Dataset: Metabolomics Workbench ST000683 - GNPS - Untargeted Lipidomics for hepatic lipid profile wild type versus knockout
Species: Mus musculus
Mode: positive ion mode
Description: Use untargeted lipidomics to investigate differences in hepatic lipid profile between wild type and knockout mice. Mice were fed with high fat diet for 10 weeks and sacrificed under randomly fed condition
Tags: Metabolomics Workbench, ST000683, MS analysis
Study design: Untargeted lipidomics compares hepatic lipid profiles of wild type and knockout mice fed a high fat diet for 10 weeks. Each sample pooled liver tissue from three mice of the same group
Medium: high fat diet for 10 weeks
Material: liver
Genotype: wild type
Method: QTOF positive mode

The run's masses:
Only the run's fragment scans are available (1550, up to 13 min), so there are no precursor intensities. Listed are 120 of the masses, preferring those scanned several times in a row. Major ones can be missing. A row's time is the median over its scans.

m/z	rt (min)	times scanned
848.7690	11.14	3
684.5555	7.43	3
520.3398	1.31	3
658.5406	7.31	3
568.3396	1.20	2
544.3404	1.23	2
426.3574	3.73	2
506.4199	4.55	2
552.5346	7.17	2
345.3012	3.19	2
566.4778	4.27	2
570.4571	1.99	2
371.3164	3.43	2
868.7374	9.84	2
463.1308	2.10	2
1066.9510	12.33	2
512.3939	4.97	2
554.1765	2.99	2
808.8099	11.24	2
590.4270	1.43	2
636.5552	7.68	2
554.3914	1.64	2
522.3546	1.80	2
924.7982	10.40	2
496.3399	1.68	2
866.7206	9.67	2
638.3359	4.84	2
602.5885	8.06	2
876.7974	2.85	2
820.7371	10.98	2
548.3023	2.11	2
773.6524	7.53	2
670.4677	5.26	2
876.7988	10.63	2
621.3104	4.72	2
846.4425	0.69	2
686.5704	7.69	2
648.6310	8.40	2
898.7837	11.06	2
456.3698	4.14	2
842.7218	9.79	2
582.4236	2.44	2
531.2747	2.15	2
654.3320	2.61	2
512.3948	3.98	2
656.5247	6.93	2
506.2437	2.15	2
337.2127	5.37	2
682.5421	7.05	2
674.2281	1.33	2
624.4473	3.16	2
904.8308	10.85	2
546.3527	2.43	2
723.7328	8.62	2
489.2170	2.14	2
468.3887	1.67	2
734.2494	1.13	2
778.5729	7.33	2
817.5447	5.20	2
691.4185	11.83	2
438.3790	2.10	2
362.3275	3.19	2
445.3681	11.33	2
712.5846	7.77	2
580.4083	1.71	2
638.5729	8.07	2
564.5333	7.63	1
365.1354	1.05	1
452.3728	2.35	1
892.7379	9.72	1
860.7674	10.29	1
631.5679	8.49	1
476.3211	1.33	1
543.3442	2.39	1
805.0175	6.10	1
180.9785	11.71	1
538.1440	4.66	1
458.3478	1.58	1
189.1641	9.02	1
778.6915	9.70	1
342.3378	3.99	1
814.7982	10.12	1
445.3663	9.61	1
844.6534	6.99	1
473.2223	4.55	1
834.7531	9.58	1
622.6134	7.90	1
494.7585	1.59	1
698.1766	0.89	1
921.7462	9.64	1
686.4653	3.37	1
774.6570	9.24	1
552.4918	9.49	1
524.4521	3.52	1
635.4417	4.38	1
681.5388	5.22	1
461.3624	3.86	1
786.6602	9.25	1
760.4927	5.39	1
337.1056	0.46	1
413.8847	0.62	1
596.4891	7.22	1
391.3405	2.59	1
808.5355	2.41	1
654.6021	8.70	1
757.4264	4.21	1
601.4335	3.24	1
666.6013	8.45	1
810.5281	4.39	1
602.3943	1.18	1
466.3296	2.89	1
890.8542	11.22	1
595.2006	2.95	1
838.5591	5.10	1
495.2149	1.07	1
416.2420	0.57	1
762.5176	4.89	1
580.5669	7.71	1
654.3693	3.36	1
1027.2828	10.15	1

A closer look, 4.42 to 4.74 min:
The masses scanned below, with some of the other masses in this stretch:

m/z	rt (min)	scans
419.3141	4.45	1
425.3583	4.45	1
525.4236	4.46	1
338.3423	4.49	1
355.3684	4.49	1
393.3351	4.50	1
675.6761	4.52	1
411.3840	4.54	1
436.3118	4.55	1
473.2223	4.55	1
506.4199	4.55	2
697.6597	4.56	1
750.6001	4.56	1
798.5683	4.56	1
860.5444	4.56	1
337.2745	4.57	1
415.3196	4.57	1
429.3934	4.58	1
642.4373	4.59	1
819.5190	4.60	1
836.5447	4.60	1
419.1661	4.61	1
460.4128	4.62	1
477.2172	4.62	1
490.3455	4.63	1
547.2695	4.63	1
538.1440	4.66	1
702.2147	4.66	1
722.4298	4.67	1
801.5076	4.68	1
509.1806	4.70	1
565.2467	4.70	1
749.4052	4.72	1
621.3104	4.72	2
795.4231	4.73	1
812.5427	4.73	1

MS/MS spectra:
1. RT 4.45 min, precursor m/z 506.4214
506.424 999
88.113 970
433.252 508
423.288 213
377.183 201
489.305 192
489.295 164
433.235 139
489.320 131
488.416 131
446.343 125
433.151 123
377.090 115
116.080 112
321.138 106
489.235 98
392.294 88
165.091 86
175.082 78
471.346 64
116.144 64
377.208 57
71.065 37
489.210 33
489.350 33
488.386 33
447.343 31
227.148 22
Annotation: Fragments with one fitting formula: 116.144 C7H18N+, 88.113 C5H14N+. No formula scored well. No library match.

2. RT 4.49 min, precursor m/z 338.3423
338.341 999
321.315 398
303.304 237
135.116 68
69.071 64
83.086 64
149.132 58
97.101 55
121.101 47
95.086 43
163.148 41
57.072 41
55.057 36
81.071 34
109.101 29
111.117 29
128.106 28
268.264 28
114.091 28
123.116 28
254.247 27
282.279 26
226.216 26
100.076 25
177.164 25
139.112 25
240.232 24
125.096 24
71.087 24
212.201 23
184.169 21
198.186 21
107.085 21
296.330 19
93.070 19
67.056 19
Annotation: Lipid FA 22:1 amide (C22H43NO, [M+H]+), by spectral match. (fatty acid amide).
Peak assignments: 81.071 C6H9+; 83.086 C6H11+; 93.070 C7H9+; 95.086 C7H11+; 97.101 C7H13+; 100.076 C5H10NO+; 107.085 C8H11+; 109.101 C8H13+; 111.117 C8H15+; 114.091 C6H12NO+; 121.101 C9H13+; 123.116 C9H15+; 125.096 C8H13O+; 128.106 C7H14NO+; 135.116 C10H15+; 139.112 C9H15O+ (loss of C13H29N); 149.132 C11H17+; 163.148 C12H19+; 177.164 C13H21+; 198.186 C12H24NO+ (loss of C10H20); 212.201 C13H26NO+ (loss of C9H18); 226.216 C14H28NO+ (loss of C8H16); 240.232 C15H30NO+ (loss of C7H14); 254.247 C16H32NO+ (loss of C6H12); 268.264 C17H34NO+ (loss of C5H10); 303.304 C22H39+ (loss of H2O + NH3); 321.315 C22H41O+ (loss of NH3); 338.341 C22H44NO+ (precursor)

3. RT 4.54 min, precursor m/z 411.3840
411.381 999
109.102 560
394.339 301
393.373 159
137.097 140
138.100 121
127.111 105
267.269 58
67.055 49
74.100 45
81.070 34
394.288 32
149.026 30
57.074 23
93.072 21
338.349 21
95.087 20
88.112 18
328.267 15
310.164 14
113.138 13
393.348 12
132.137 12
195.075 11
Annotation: Ion formula C26H51O3+; adduct and structure open. A better scan would help confirm this.
Peak assignments: 81.070 C6H9+; 109.102 C8H13+; 137.097 C9H13O+; 267.269 C18H35O+ (loss of C8H16O2); 393.373 C26H49O2+ (loss of H2O); 411.381 C26H51O3+ (precursor)

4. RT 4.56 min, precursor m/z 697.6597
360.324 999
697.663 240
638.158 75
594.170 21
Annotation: Appears at about the same time as scan 2, and the two masses fit one molecule, C22H43NO, as [M+H]+ there and [2M+Na]+ here. That would make the ion C44H86N2NaO2+.

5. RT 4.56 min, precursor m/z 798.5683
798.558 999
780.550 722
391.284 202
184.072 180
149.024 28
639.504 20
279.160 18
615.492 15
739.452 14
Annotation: Likely formula C44H80NO9P ([M+H]+, ion C44H81NO9P+). Likely class: Glycerophospholipids.
Peak assignments: 391.284 C24H39O4+; 780.550 C44H79NO8P+ (loss of H2O); 798.558 C44H81NO9P+ (precursor)

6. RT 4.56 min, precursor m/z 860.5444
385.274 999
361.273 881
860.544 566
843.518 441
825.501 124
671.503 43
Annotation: Tentative composition C48H79NO10P+.
Peak assignments: 361.273 C23H37O3+; 843.518 C48H76O10P+ (loss of NH3); 860.544 C48H79NO10P+ (precursor)

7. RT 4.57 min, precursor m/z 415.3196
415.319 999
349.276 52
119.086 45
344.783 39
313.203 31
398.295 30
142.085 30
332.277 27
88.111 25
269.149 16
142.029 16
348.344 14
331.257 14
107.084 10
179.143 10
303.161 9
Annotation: Mass differences fit NH3 to 398.295. Fragments with one fitting formula: 119.086 C9H11+. No formula scored well. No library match.

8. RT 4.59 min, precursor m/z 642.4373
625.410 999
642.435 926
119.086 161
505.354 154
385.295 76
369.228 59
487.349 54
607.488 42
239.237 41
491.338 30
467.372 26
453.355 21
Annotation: Mass differences fit NH3 to 625.410. Ranked ion formulas (unconfirmed): C38H60NO7+ 0.74. If right, neutral C38H56O7, [M+NH4]+. Assuming C38H60NO7+: assigned product ions: 625.410 C38H57O7+, 505.354 C30H49O6+, 385.295 C22H41O5+, 369.228 C20H33O6+, 239.237 C16H31O+, 119.086 C9H11+. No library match.

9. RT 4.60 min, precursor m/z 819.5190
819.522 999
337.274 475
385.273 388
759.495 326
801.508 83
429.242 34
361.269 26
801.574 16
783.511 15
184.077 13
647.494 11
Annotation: Tentative composition C46H76O10P+.
Peak assignments: 337.274 C21H37O3+; 759.495 C44H72O8P+ (loss of C2H4O2); 801.508 C46H74O9P+ (loss of H2O); 819.522 C46H76O10P+ (precursor)

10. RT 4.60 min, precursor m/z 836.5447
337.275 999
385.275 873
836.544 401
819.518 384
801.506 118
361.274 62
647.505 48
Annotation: Likely formula C46H75O10P ([M+NH4]+, ion C46H79NO10P+). Likely class: Glycerophospholipids.
Peak assignments: 337.275 C21H37O3+; 361.274 C23H37O3+; 385.275 C25H37O3+; 801.506 C46H74O9P+ (loss of H2O + NH3); 819.518 C46H76O10P+ (loss of NH3); 836.544 C46H79NO10P+ (precursor)

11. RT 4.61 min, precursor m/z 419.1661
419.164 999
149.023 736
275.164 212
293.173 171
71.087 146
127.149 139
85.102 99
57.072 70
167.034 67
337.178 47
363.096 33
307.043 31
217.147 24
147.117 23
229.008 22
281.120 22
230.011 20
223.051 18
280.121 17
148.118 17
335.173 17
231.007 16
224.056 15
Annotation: Fragments with one fitting formula: 127.149 C9H19+, 85.102 C6H13+. Ranked ion formulas (unconfirmed): C18H31N2O5S2+ 0.08. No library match.

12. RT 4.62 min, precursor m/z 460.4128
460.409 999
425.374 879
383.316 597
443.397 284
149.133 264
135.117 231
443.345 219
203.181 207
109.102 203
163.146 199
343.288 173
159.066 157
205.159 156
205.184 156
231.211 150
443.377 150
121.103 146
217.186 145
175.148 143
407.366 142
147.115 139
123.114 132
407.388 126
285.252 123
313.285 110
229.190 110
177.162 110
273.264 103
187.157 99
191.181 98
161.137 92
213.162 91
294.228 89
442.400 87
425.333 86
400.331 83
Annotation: Fragments with one fitting formula: 149.133 C11H17+, 135.117 C10H15+, 109.102 C8H13+. No formula scored well. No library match.

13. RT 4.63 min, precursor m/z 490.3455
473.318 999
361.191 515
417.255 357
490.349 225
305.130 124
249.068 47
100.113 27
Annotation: Tentative composition C29H49NO3P+. Likely class: Benzene and substituted derivatives.
Peak assignments: 249.068 C13H14O3P+; 305.130 C17H22O3P+ (loss of C12H27N); 361.191 C21H30O3P+ (loss of C8H19N); 417.255 C25H38O3P+ (loss of C4H11N); 473.318 C29H46O3P+ (loss of NH3); 490.349 C29H49NO3P+ (precursor)

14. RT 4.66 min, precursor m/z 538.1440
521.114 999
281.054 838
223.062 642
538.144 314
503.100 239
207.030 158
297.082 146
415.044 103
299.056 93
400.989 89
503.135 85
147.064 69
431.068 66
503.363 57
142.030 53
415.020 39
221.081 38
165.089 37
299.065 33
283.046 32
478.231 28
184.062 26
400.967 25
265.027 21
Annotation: Likely siloxane background ion.

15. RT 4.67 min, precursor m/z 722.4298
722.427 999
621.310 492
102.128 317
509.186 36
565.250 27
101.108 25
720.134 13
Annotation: Fragments with one fitting formula: 102.128 C6H16N+, 101.108 C5H13N2+. No formula scored well. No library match.

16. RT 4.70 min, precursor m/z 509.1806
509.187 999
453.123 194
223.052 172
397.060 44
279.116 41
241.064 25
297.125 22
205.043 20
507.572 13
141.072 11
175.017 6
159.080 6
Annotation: Likely metal adduct ion.

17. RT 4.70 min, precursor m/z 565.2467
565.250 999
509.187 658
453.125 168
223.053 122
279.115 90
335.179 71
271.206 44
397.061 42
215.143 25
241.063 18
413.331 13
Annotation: Tentative composition C29H43O7P2+.
Peak assignments: 223.053 C11H12O3P+; 271.206 C19H27O+; 397.061 C17H19O7P2+ (loss of C12H24); 453.125 C21H27O7P2+ (loss of C8H16); 509.187 C25H35O7P2+ (loss of C4H8); 565.250 C29H43O7P2+ (precursor)

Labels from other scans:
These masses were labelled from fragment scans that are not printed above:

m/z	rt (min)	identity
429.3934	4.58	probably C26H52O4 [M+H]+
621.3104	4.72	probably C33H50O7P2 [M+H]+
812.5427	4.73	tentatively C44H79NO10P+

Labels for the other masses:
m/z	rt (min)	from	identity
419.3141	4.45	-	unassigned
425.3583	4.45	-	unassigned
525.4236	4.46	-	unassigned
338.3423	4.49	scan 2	putatively FA 22:1 amide, C22H43NO [M+H]+, usually a lab contaminant
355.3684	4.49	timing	probably [M+NH4]+ of the molecule that gives 338.3423 (putatively FA 22:1 amide), usually a lab contaminant
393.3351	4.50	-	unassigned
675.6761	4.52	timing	probably [2M+H]+ of the molecule that gives 338.3423 (putatively FA 22:1 amide), usually a lab contaminant
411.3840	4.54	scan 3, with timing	probably [M+H-H2O]+ of the molecule that gives 429.3934 (C26H52O4)
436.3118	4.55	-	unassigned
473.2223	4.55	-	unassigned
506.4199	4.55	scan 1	unassigned
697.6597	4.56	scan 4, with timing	probably [2M+Na]+ of the molecule that gives 338.3423 (putatively FA 22:1 amide), usually a lab contaminant
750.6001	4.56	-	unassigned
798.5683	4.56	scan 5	probably C44H80NO9P [M+H]+
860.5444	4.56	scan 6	tentatively C48H79NO10P+
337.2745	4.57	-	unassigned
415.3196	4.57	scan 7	unassigned
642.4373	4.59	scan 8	unassigned
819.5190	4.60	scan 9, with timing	probably [M+H]+ of the molecule that gives 836.5447 (C46H75O10P)
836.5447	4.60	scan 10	probably C46H75O10P [M+NH4]+
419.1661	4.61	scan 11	unassigned
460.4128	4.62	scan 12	unassigned
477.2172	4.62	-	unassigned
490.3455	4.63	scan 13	tentatively C29H49NO3P+
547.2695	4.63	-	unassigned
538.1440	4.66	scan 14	probably a siloxane background ion
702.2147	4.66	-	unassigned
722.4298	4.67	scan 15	unassigned
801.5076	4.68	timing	probably [M+H-H2O]+ of the molecule that gives 836.5447 (C46H75O10P)
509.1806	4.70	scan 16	probably a metal adduct ion
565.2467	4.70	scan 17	tentatively C29H43O7P2+
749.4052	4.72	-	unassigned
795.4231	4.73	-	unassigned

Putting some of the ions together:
- At 4.49 min, 4 masses probably come from one molecule, putatively FA 22:1 amide (C22H43NO), usually a lab contaminant: 338.3423 [M+H]+, 355.3684 [M+NH4]+, 675.6761 [2M+H]+ and 697.6597 [2M+Na]+.
- At 4.58 min, 2 masses probably come from one molecule, C26H52O4: 429.3934 [M+H]+ and 411.3840 [M+H-H2O]+.
- At 4.60 min, 3 masses probably come from one molecule, C46H75O10P: 836.5447 [M+NH4]+, 819.5190 [M+H]+ and 801.5076 [M+H-H2O]+.